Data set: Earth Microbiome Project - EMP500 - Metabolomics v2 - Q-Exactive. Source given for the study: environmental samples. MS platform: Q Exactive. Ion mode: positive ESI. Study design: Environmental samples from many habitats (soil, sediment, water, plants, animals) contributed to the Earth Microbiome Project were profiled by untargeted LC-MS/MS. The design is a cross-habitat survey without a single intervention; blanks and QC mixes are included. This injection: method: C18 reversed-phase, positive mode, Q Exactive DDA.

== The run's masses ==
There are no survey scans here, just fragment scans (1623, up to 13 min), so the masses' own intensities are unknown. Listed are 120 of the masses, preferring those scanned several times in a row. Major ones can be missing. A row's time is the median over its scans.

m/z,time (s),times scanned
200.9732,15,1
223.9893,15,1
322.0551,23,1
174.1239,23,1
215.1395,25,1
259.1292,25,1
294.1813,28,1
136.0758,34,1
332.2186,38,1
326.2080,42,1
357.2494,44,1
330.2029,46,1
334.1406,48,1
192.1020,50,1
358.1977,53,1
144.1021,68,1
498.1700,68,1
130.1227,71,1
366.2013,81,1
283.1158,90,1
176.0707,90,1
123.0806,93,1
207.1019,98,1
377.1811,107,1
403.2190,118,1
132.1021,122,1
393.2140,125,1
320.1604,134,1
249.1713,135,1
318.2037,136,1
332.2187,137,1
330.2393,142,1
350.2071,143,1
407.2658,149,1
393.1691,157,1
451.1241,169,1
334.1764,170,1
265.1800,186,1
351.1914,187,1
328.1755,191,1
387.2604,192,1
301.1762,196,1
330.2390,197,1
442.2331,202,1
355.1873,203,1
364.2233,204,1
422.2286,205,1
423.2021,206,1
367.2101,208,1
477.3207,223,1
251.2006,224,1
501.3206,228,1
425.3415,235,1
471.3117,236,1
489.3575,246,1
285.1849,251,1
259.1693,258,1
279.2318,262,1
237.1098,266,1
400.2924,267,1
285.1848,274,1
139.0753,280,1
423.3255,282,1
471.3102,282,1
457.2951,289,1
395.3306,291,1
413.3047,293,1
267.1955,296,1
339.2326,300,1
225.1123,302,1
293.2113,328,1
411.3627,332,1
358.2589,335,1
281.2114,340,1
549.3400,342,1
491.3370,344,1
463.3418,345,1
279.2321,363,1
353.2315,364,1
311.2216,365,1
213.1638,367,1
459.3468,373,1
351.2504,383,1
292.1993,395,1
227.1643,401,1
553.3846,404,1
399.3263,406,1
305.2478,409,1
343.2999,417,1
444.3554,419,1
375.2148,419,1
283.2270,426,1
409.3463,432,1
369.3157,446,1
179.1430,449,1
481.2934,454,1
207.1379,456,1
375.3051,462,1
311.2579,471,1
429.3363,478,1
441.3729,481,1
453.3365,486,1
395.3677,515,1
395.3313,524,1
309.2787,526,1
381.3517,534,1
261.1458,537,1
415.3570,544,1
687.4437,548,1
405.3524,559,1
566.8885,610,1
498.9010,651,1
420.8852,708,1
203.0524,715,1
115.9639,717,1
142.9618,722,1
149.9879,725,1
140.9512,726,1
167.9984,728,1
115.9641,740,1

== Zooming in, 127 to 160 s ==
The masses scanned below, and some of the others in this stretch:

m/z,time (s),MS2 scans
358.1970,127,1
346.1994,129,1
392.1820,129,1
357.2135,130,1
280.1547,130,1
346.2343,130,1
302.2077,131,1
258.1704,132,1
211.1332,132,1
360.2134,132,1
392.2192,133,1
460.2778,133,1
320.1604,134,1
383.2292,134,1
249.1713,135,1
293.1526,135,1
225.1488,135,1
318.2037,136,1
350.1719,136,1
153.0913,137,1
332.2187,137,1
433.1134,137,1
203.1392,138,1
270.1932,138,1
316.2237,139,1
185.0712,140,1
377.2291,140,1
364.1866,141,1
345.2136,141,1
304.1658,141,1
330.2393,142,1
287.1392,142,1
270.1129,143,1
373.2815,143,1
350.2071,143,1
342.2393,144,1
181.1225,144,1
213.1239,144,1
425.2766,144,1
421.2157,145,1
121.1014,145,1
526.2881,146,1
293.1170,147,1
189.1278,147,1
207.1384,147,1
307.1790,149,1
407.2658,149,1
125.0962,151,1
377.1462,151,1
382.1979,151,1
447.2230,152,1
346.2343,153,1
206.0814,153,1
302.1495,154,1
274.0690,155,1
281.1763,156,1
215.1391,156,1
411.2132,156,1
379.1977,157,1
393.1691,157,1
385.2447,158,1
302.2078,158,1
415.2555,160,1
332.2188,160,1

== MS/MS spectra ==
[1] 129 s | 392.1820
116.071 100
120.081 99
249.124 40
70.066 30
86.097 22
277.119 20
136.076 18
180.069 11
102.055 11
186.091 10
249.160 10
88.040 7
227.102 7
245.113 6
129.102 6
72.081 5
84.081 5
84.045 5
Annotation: [M+H]+ of C19H25N3O6; probably Phe-Glu-Pro, NC(Cc1ccccc1)C(=O)NC(CCC(=O)O)C(=O)N1CCCC1C(=O)O or a near isomer. (p = 0.73).
Annotated peaks:
  70.066 C4H8N+
  72.081 C4H10N+
  84.045 C4H6NO+
  84.081 C5H10N+
  86.097 C5H12N+
  88.040 C3H6NO2+
  102.055 C4H8NO2+
  116.071 C5H10NO2+
  120.081 C8H10N+
  129.102 C6H13N2O+
  136.076 C8H10NO+
  180.069 C12H8N2+•
  186.091 C12H12NO+
  227.102 C10H15N2O4+
  245.113 C10H17N2O5+
  249.124 C13H17N2O3+
  249.160 C14H21N2O2+
  277.119 C14H17N2O4+

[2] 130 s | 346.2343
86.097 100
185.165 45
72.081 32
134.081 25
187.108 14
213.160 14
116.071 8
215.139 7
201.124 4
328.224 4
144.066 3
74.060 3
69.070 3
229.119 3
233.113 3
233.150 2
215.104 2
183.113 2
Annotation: Ion C16H32N3O5+, likely [M+H]+ of C16H31N3O5; structure open. (p = 0.98).
Annotated peaks:
  72.081 C4H10N+
  86.097 C5H12N+
  116.071 C5H10NO2+
  134.081 C5H12NO3+
  185.165 C10H21N2O+
  187.108 C8H15N2O3+
  201.124 C9H17N2O3+
  213.160 C11H21N2O2+
  215.139 C10H19N2O3+

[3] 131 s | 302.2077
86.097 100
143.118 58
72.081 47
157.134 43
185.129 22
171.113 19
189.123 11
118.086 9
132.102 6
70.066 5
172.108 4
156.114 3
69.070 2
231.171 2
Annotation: Ion C14H28N3O4+, likely [M+H]+ of C14H27N3O4; structure open. (p = 0.99).
Annotated peaks:
  70.066 C4H8N+
  72.081 C4H10N+
  86.097 C5H12N+
  118.086 C5H12NO2+
  132.102 C6H14NO2+
  143.118 C7H15N2O+
  157.134 C8H17N2O+
  171.113 C8H15N2O2+
  172.108 C7H14N3O2+
  185.129 C9H17N2O2+
  189.123 C8H17N2O3+

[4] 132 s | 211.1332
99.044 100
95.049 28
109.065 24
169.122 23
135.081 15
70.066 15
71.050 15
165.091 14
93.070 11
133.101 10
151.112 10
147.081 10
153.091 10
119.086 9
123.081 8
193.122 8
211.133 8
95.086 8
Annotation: The ion is best explained as C12H19O3+.
Annotated peaks:
  71.050 C4H7O+
  93.070 C7H9+
  95.049 C6H7O+
  95.086 C7H11+
  99.044 C5H7O2+
  109.065 C7H9O+
  119.086 C9H11+ (C3H8O3 lost)
  123.081 C8H11O+ (C4H8O2 lost)
  135.081 C9H11O+ (C3H8O2 lost)
  147.081 C10H11O+
  151.112 C10H15O+ (C2H4O2 lost)
  153.091 C9H13O2+ (C3H6O lost)
  165.091 C10H13O2+ (C2H6O lost)
  169.122 C10H17O2+ (C2H2O lost)
  193.122 C12H17O2+ (H2O lost)
  211.133 C12H19O3+ (precursor)

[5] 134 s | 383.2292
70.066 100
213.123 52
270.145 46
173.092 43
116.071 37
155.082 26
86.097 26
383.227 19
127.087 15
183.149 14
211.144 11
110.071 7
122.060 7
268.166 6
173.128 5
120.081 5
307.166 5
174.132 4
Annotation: Ion C18H31N4O5+, likely [M+H]+ of C18H30N4O5; structure open. (p = 0.87). Class: Polypeptides. This scan alone may not settle the call.
Structure candidates for C18H30N4O5 [M+H]+, most likely first:
  CC(C)CC(NC(=O)C1CCCN1C(=O)C1CCCN1C(=O)CN)C(=O)O (in silico), p=0.08
  CCC(C)C(NC(=O)C1CCCN1C(=O)C1CCCN1C(=O)CN)C(=O)O (in silico), p=0.05
  something else, p=0.87
Annotated peaks:
  70.066 C4H8N+
  86.097 C5H12N+
  110.071 C5H8N3+
  116.071 C5H10NO2+
  120.081 C8H10N+
  122.060 C7H8NO+
  127.087 C6H11N2O+
  155.082 C7H11N2O2+
  173.092 C7H13N2O3+
  173.128 C8H17N2O2+
  183.149 C10H19N2O+
  211.144 C11H19N2O2+
  213.123 C10H17N2O3+
  268.166 C13H22N3O3+
  270.145 C12H20N3O4+
  307.166 C16H23N2O4+ (C2H8N2O lost)
  383.227 C18H31N4O5+ (precursor)

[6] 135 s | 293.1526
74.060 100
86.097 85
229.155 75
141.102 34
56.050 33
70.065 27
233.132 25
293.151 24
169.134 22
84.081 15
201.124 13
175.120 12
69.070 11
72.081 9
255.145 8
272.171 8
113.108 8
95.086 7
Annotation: Ion C12H25N2O4S+, likely [M+H]+ of C12H24N2O4S; structure open. (p = 0.75). Class: Carboxylic acids and derivatives.
Annotated peaks:
  56.050 C3H6N+
  69.070 C5H9+
  70.065 C4H8N+
  72.081 C4H10N+
  74.060 C3H8NO+
  84.081 C5H10N+
  86.097 C5H12N+
  95.086 C7H11+
  113.108 C6H13N2+
  141.102 C7H13N2O+
  169.134 C9H17N2O+
  201.124 C9H17N2O3+ (C3H8OS lost)
  229.155 C11H21N2O3+ (CH4OS lost)
  233.132 C10H21N2O2S+ (C2H4O2 lost)
  293.151 C12H25N2O4S+ (precursor)

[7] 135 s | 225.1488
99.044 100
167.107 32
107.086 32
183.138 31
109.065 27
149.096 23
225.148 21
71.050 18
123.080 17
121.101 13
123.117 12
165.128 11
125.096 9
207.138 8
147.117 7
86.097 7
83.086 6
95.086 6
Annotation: Composition C13H21O3+; not identified further. (p = 1.00).
Annotated peaks:
  71.050 C4H7O+
  83.086 C6H11+
  95.086 C7H11+
  99.044 C5H7O2+
  107.086 C8H11+
  109.065 C7H9O+
  123.080 C8H11O+
  123.117 C9H15+
  125.096 C8H13O+
  149.096 C10H13O+ (C3H8O2 lost)
  165.128 C11H17O+ (C2H4O2 lost)
  167.107 C10H15O2+ (C3H6O lost)
  183.138 C11H19O2+ (C2H2O lost)
  207.138 C13H19O2+ (H2O lost)
  225.148 C13H21O3+ (precursor)

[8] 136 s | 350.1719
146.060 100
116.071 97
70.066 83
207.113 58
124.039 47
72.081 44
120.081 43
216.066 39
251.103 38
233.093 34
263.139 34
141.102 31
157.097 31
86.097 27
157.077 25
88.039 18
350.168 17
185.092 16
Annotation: Ion formula probably C17H24N3O5+. (p = 0.55).
Structure candidates for C17H23N3O5 [M+H]+, most likely first:
  Ser-Phe-Pro, NC(CO)C(=O)NC(Cc1ccccc1)C(=O)N1CCCC1C(=O)O, p=0.36
  something else, p=0.64
Annotated peaks:
  70.066 C4H8N+
  72.081 C4H10N+
  86.097 C5H12N+
  88.039 C3H6NO2+
  116.071 C5H10NO2+
  120.081 C8H10N+
  124.039 C6H6NO2+
  141.102 C7H13N2O+
  146.060 C9H8NO+
  157.077 C10H9N2+
  157.097 C7H13N2O2+
  185.092 C8H13N2O3+
  207.113 C11H15N2O2+
  216.066 C12H10NO3+
  233.093 C12H13N2O3+
  251.103 C12H15N2O4+ (C5H9NO lost)
  263.139 C14H19N2O3+ (C3H5NO2 lost)
  350.168 C17H24N3O5+ (precursor)

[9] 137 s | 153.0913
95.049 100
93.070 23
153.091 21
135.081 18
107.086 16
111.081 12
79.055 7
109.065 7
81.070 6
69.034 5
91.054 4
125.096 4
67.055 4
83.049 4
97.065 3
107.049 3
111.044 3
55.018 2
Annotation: Composition C9H13O2+; not identified further. Possibly formed in the source. (p = 1.00).
Annotated peaks:
  69.034 C4H5O+ (C5H8O lost)
  79.055 C6H7+ (C3H6O2 lost)
  81.070 C6H9+ (C3H4O2 lost)
  91.054 C7H7+ (C2H6O2 lost)
  93.070 C7H9+ (C2H4O2 lost)
  95.049 C6H7O+ (C3H6O lost)
  107.086 C8H11+ (CH2O2 lost)
  109.065 C7H9O+ (C2H4O lost)
  111.081 C7H11O+ (C2H2O lost)
  125.096 C8H13O+ (CO lost)
  135.081 C9H11O+ (H2O lost)
  153.091 C9H13O2+ (precursor)

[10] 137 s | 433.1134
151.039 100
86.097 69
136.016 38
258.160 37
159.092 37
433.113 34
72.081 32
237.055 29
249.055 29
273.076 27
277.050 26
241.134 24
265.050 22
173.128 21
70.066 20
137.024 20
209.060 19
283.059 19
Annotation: Fragments with one fitting formula: 173.128 C8H17N2O2+, 159.092 C10H11N2+, 86.097 C5H12N+, 72.081 C4H10N+, 70.066 C4H8N+.

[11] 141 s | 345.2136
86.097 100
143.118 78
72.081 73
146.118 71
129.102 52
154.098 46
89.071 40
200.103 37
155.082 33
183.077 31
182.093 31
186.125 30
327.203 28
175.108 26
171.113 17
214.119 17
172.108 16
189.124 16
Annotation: Ion C15H29N4O5+, likely [M+H]+ of C15H28N4O5; structure open. (p = 0.96).
Annotated peaks:
  72.081 C4H10N+
  86.097 C5H12N+
  89.071 C3H9N2O+
  129.102 C6H13N2O+
  143.118 C7H15N2O+
  146.118 C7H16NO2+
  154.098 C7H12N3O+
  155.082 C7H11N2O2+
  171.113 C8H15N2O2+
  172.108 C7H14N3O2+
  175.108 C7H15N2O3+
  182.093 C8H12N3O2+
  183.077 C8H11N2O3+
  186.125 C8H16N3O2+
  189.124 C8H17N2O3+
  200.103 C8H14N3O3+
  214.119 C9H16N3O3+
  327.203 C15H27N4O4+ (H2O lost)

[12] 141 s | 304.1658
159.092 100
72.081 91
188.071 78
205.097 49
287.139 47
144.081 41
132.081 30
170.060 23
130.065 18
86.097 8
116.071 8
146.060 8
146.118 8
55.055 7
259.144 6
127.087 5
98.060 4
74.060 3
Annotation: [M+H]+ of C16H21N3O3. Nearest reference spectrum Val-trp, CC(C)C(N)C(=O)NC(Cc1c[nH]c2ccccc12)C(=O)O; the fit is partial, so an isomer is as likely.
Annotated peaks:
  55.055 C4H7+
  72.081 C4H10N+
  74.060 C3H8NO+
  86.097 C5H12N+
  116.071 C5H10NO2+
  127.087 C6H11N2O+
  130.065 C9H8N+
  132.081 C9H10N+
  144.081 C10H10N+
  146.060 C9H8NO+
  159.092 C10H11N2+
  170.060 C11H8NO+
  188.071 C11H10NO2+
  205.097 C11H13N2O2+ (C5H9NO lost)
  287.139 C16H19N2O3+ (NH3 lost)

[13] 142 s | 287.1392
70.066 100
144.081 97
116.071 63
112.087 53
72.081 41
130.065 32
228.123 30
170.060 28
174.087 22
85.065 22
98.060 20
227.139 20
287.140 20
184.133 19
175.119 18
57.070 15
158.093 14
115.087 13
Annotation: Elutes with scan 12, and the two masses fit one molecule, C16H21N3O3, as [M+H]+ there and [M+H-NH3]+ here. The ion is then C16H19N2O3+.
Annotated peaks:
  57.070 C4H9+
  70.066 C4H8N+
  72.081 C4H10N+
  85.065 C5H9O+
  98.060 C5H8NO+
  115.087 C5H11N2O+
  116.071 C5H10NO2+
  130.065 C9H8N+
  144.081 C10H10N+
  170.060 C11H8NO+
  287.140 C16H19N2O3+ (precursor)

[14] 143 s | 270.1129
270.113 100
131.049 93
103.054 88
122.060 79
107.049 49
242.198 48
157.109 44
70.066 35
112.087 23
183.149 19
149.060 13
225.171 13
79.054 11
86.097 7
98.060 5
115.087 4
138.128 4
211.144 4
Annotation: Ion formula probably C16H16NO3+. Another ion of the same compound would help confirm this. (p = 0.86).
Annotated peaks:
  70.066 C4H8N+
  79.054 C6H7+
  98.060 C5H8NO+
  103.054 C8H7+
  107.049 C7H7O+
  122.060 C7H8NO+
  131.049 C9H7O+
  149.060 C9H9O2+
  270.113 C16H16NO3+ (precursor)

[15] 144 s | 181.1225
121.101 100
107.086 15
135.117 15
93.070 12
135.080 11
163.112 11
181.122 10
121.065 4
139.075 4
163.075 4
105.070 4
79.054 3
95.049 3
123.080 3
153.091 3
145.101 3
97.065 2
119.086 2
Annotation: Ion C11H17O2+, likely [M+H]+ of C11H16O2; structure open. (p = 0.81).
Annotated peaks:
  93.070 C7H9+ (C4H8O2 lost)
  107.086 C8H11+ (C3H6O2 lost)
  121.065 C8H9O+ (C3H8O lost)
  135.080 C9H11O+ (C2H6O lost)
  163.112 C11H15O+ (H2O lost)
  181.122 C11H17O2+ (precursor)

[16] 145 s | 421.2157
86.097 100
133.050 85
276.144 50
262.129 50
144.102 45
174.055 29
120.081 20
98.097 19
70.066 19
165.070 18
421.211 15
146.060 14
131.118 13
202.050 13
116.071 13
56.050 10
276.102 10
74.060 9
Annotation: Fragments with one fitting formula: 144.102 C7H14NO2+, 133.050 C5H9O4+, 131.118 C6H15N2O+, 120.081 C8H10N+, 116.071 C5H10NO2+, 98.097 C6H12N+, 86.097 C5H12N+, 74.060 C3H8NO+, 70.066 C4H8N+.

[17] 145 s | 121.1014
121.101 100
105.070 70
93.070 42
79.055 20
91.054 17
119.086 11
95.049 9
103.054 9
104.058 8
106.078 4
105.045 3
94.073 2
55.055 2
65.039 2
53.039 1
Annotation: Composition C9H13+; not identified further. (p = 1.00). Class: Benzene and substituted derivatives.
Annotated peaks:
  79.055 C6H7+ (C3H6 lost)
  91.054 C7H7+ (C2H6 lost)
  93.070 C7H9+ (C2H4 lost)
  105.070 C8H9+ (CH4 lost)

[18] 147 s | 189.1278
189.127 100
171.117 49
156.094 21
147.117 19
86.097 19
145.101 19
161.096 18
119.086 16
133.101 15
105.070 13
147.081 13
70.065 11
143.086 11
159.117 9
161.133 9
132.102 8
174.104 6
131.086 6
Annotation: Neutral losses: H2O to 171.117, C2H4 to 161.096, C3H6 to 147.081, C2H6O to 143.086. Fragments with one fitting formula: 171.117 C13H15+, 161.133 C12H17+, 143.086 C11H11+, 119.086 C9H11+, 105.070 C8H9+.

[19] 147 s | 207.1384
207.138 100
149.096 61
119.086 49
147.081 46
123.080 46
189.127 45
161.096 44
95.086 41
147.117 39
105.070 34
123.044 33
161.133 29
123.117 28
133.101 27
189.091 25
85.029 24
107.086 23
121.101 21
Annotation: Composition C13H19O2+; not identified further. (p = 1.00).
Structure candidates for C13H18O2 [M+H]+, most likely first:
  4-Oxo-b-ionone, CC(=O)C=CC1=C(C)C(=O)CCC1(C)C, p=0.07
  3,5,5-trimethyl-4-[(E)-3-oxobut-1-enyl]cyclohex-2-en-1-one, CC(=O)C=CC1C(C)=CC(=O)CC1(C)C, p=0.05
  CC1=CCC2(O1)C(C)=CC(=O)CC2(C)C, p=0.05
  something else, p=0.83
Annotated peaks:
  85.029 C4H5O2+
  95.086 C7H11+
  105.070 C8H9+
  107.086 C8H11+
  119.086 C9H11+ (C4H8O2 lost)
  123.044 C7H7O2+ (C6H12 lost)
  123.080 C8H11O+ (C5H8O lost)
  123.117 C9H15+ (C4H4O2 lost)
  147.081 C10H11O+ (C3H8O lost)
  149.096 C10H13O+ (C3H6O lost)
  161.096 C11H13O+ (C2H6O lost)
  161.133 C12H17+ (CH2O2 lost)
  189.127 C13H17O+ (H2O lost)
  207.138 C13H19O2+ (precursor)

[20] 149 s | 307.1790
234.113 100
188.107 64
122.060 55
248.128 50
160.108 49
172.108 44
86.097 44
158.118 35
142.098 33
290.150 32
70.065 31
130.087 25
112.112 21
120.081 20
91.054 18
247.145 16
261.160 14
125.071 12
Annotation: Fragments with one fitting formula: 172.108 C7H14N3O2+, 160.108 C6H14N3O2+, 158.118 C8H16NO2+, 142.098 C6H12N3O+, 130.087 C6H12NO2+, 125.071 C6H9N2O+, 122.060 C7H8NO+, 120.081 C8H10N+, 112.112 C7H14N+, 91.054 C7H7+, 86.097 C5H12N+, 70.065 C4H8N+.

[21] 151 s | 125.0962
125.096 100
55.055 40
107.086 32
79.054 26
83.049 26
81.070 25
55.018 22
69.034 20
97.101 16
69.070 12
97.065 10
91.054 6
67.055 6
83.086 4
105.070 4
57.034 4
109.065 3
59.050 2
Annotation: Composition C8H13O+; not identified further. (p = 0.99).
Annotated peaks:
  55.018 C3H3O+ (C5H10 lost)
  55.055 C4H7+ (C4H6O lost)
  57.034 C3H5O+ (C5H8 lost)
  59.050 C3H7O+ (C5H6 lost)
  67.055 C5H7+ (C3H6O lost)
  69.034 C4H5O+ (C4H8 lost)
  69.070 C5H9+ (C3H4O lost)
  79.054 C6H7+ (C2H6O lost)
  81.070 C6H9+ (C2H4O lost)
  83.049 C5H7O+ (C3H6 lost)
  83.086 C6H11+ (C2H2O lost)
  91.054 C7H7+
  97.065 C6H9O+ (C2H4 lost)
  97.101 C7H13+ (CO lost)
  107.086 C8H11+ (H2O lost)
  109.065 C7H9O+ (CH4 lost)
  125.096 C8H13O+ (precursor)

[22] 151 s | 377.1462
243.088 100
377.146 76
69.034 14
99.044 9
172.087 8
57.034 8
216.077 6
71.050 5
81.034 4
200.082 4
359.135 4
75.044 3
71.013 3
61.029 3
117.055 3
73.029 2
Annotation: Putatively Riboflavin (C17H20N4O6, [M+H]+): Cc1cc2nc3c(=O)[nH]c(=O)nc-3n(CC(O)C(O)C(O)CO)c2cc1C.
Annotated peaks:
  57.034 C3H5O+
  61.029 C2H5O2+
  69.034 C4H5O+
  71.013 C3H3O2+
  71.050 C4H7O+
  73.029 C3H5O2+
  75.044 C3H7O2+
  81.034 C5H5O+
  99.044 C5H7O2+
  117.055 C5H9O3+
  172.087 C10H10N3+
  200.082 C11H10N3O+
  216.077 C11H10N3O2+
  243.088 C12H11N4O2+ (*n1c2nc(=O)[nH]c(=O)c-2nc2cc(C)c(C)cc21)
  359.135 C17H19N4O5+ (H2O lost)
  377.146 C17H21N4O6+ (precursor)

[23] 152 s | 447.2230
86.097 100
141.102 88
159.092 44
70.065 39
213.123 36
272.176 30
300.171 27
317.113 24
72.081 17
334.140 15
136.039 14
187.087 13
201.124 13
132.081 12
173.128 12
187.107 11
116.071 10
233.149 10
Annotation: [M+H]+ of C22H30N4O6; a weak lead is CCC(C)C(N)C(=O)NC(Cc1c[nH]c2ccccc12)C(=O)NC(CCC(=O)O)C(=O)O or something close to it. (p = 0.52). Class: Polypeptides.
Structure candidates for C22H30N4O6 [M+H]+, most likely first:
  CCC(C)C(N)C(=O)NC(Cc1c[nH]c2ccccc12)C(=O)NC(CCC(=O)O)C(=O)O, p=0.17
  CC(C)CC(N)C(=O)NC(Cc1c[nH]c2ccccc12)C(=O)NC(CCC(=O)O)C(=O)O, p=0.05
  something else, p=0.78
Annotated peaks:
  70.065 C4H8N+
  72.081 C4H10N+
  86.097 C5H12N+
  116.071 C5H10NO2+
  132.081 C9H10N+
  136.039 C7H6NO2+
  141.102 C7H13N2O+
  159.092 C10H11N2+
  173.128 C8H17N2O2+
  187.087 C11H11N2O+
  187.107 C8H15N2O3+
  201.124 C9H17N2O3+
  213.123 C10H17N2O3+
  233.149 C10H21N2O4+
  272.176 C16H22N3O+
  300.171 C17H22N3O2+
  317.113 C16H17N2O5+
  334.140 C16H20N3O5+

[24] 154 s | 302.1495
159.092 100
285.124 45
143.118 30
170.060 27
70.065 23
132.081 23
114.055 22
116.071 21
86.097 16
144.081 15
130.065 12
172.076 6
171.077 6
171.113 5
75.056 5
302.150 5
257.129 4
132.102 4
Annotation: C16H19N3O3, [M+H]+: trp-pro or an isomer (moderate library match). O=C(O)C1CCCN1C(=O)C(N)Cc1c[nH]c2ccccc12.
Annotated peaks:
  132.081 C9H10N+
  144.081 C10H10N+
  159.092 C10H11N2+
  170.060 C11H8NO+
  257.129 C15H17N2O2+ (CH3NO lost)
  285.124 C16H17N2O3+ (NH3 lost)
  302.150 C16H20N3O3+ (precursor)

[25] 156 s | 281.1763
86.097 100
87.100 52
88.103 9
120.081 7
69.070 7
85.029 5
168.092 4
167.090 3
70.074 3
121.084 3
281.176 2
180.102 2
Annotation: Fragments with one fitting formula: 120.081 C8H10N+, 86.097 C5H12N+, 85.029 C4H5O2+, 69.070 C5H9+.

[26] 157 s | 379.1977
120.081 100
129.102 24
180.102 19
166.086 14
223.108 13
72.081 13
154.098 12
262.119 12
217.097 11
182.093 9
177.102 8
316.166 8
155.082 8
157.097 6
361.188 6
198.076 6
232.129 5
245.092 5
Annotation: [M+H]+ of C18H26N4O5; probably Phe-Asn-Val, CC(C)C(NC(=O)C(CC(N)=O)NC(=O)C(N)Cc1ccccc1)C(=O)O or a near isomer. (p = 0.71). Class: Polypeptides.
Annotated peaks:
  72.081 C4H10N+
  120.081 C8H10N+
  129.102 C6H13N2O+
  154.098 C7H12N3O+
  155.082 C7H11N2O2+
  157.097 C7H13N2O2+
  166.086 C9H12NO2+
  177.102 C10H13N2O+
  180.102 C10H14NO2+
  182.093 C8H12N3O2+
  198.076 C9H12NO4+
  217.097 C12H13N2O2+
  223.108 C11H15N2O3+
  232.129 C9H18N3O4+
  245.092 C13H13N2O3+
  262.119 C13H16N3O3+
  316.166 C17H22N3O3+ (CH5NO2 lost)
  361.188 C18H25N4O4+ (H2O lost)

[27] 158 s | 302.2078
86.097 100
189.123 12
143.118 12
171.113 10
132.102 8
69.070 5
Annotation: Ion C14H28N3O4+, likely [M+H]+ of C14H27N3O4; structure open. (p = 0.98).
Structure candidates for C14H27N3O4 [M+H]+, most likely first:
  CC(C)CC(N)C(=O)NCC(=O)NC(CC(C)C)C(=O)O, p=0.13
  Leu-Gly-Ile, CCC(C)C(NC(=O)CNC(=O)C(N)CC(C)C)C(=O)O, p=0.08
  Ile-Gly-Leu, CCC(C)C(N)C(=O)NCC(=O)NC(CC(C)C)C(=O)O, p=0.07
  Ile-Gly-Ile, CCC(C)C(N)C(=O)NCC(=O)NC(C(=O)O)C(C)CC, p=0.05
  something else, p=0.67
Annotated peaks:
  69.070 C5H9+
  86.097 C5H12N+
  132.102 C6H14NO2+
  143.118 C7H15N2O+
  171.113 C8H15N2O2+
  189.123 C8H17N2O3+

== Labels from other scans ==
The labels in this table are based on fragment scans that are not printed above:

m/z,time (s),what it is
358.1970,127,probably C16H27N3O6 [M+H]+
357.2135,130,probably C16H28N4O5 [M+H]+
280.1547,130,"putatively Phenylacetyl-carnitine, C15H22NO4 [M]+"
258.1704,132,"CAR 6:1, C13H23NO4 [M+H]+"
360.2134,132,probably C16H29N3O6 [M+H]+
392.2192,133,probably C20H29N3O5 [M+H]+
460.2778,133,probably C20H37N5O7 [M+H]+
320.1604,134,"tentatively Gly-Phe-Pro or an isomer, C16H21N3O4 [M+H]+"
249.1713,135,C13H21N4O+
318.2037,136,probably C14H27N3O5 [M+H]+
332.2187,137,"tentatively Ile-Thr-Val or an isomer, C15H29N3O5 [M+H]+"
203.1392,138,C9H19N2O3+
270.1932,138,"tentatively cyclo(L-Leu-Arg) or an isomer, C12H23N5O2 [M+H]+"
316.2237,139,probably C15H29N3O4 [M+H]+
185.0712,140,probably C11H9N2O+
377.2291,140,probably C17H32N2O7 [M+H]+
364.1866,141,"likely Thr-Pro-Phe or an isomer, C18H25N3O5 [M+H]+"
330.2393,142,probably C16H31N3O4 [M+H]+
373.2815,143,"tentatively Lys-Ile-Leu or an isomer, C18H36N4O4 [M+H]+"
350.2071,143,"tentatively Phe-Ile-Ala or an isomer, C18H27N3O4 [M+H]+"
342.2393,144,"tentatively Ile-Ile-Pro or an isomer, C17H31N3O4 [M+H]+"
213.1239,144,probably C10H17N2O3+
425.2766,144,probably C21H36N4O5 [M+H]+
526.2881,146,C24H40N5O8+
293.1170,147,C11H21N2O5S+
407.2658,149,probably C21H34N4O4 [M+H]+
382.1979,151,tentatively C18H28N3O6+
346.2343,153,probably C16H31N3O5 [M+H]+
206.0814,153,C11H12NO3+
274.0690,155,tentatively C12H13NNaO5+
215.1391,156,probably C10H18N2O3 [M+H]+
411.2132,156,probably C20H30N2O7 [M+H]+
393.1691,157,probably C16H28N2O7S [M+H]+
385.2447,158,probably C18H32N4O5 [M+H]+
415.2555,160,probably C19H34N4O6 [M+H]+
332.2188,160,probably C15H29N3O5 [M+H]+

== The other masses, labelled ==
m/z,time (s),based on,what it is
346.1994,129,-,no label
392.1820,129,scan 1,"likely Phe-Glu-Pro or an isomer, C19H25N3O6 [M+H]+"
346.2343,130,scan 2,probably C16H31N3O5 [M+H]+
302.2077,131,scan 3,probably C14H27N3O4 [M+H]+
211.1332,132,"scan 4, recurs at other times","C12H19O3+ (perhaps background, or a peak's tail)"
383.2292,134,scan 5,probably C18H30N4O5 [M+H]+
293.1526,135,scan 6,probably C12H24N2O4S [M+H]+
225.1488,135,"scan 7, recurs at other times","C13H21O3+ (perhaps background, or a peak's tail)"
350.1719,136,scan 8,tentatively C17H24N3O5+
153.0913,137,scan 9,C9H13O2+
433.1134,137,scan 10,no label
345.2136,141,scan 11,probably C15H28N4O5 [M+H]+
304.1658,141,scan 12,"tentatively Val-trp or an isomer, C16H21N3O3 [M+H]+"
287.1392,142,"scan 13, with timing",probably [M+H-NH3]+ of the molecule that gives 304.1658 (tentatively Val-trp or an isomer)
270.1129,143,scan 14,tentatively C16H16NO3+
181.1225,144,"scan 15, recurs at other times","probably C11H16O2 [M+H]+ (perhaps background, or a peak's tail)"
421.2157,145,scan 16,no label
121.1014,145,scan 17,C9H13+
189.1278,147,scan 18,no label
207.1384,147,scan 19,C13H19O2+
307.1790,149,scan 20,no label
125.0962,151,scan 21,C8H13O+
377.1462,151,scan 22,"putatively Riboflavin, C17H20N4O6 [M+H]+"
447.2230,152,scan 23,"tentatively CCC(C)C(N)C(=O)NC(Cc1c[nH]c2ccccc12)C(=O)NC(CCC(=O)O)C(=O)O or an isomer, C22H30N4O6 [M+H]+"
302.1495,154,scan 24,"tentatively trp-pro or an isomer, C16H19N3O3 [M+H]+"
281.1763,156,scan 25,no label
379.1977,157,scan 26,"likely Phe-Asn-Val or an isomer, C18H26N4O5 [M+H]+"
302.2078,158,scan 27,probably C14H27N3O4 [M+H]+

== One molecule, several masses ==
- At 141 s, 2 masses probably come from one molecule, tentatively Val-trp or an isomer (C16H21N3O3): 304.1658 [M+H]+ and 287.1392 [M+H-NH3]+.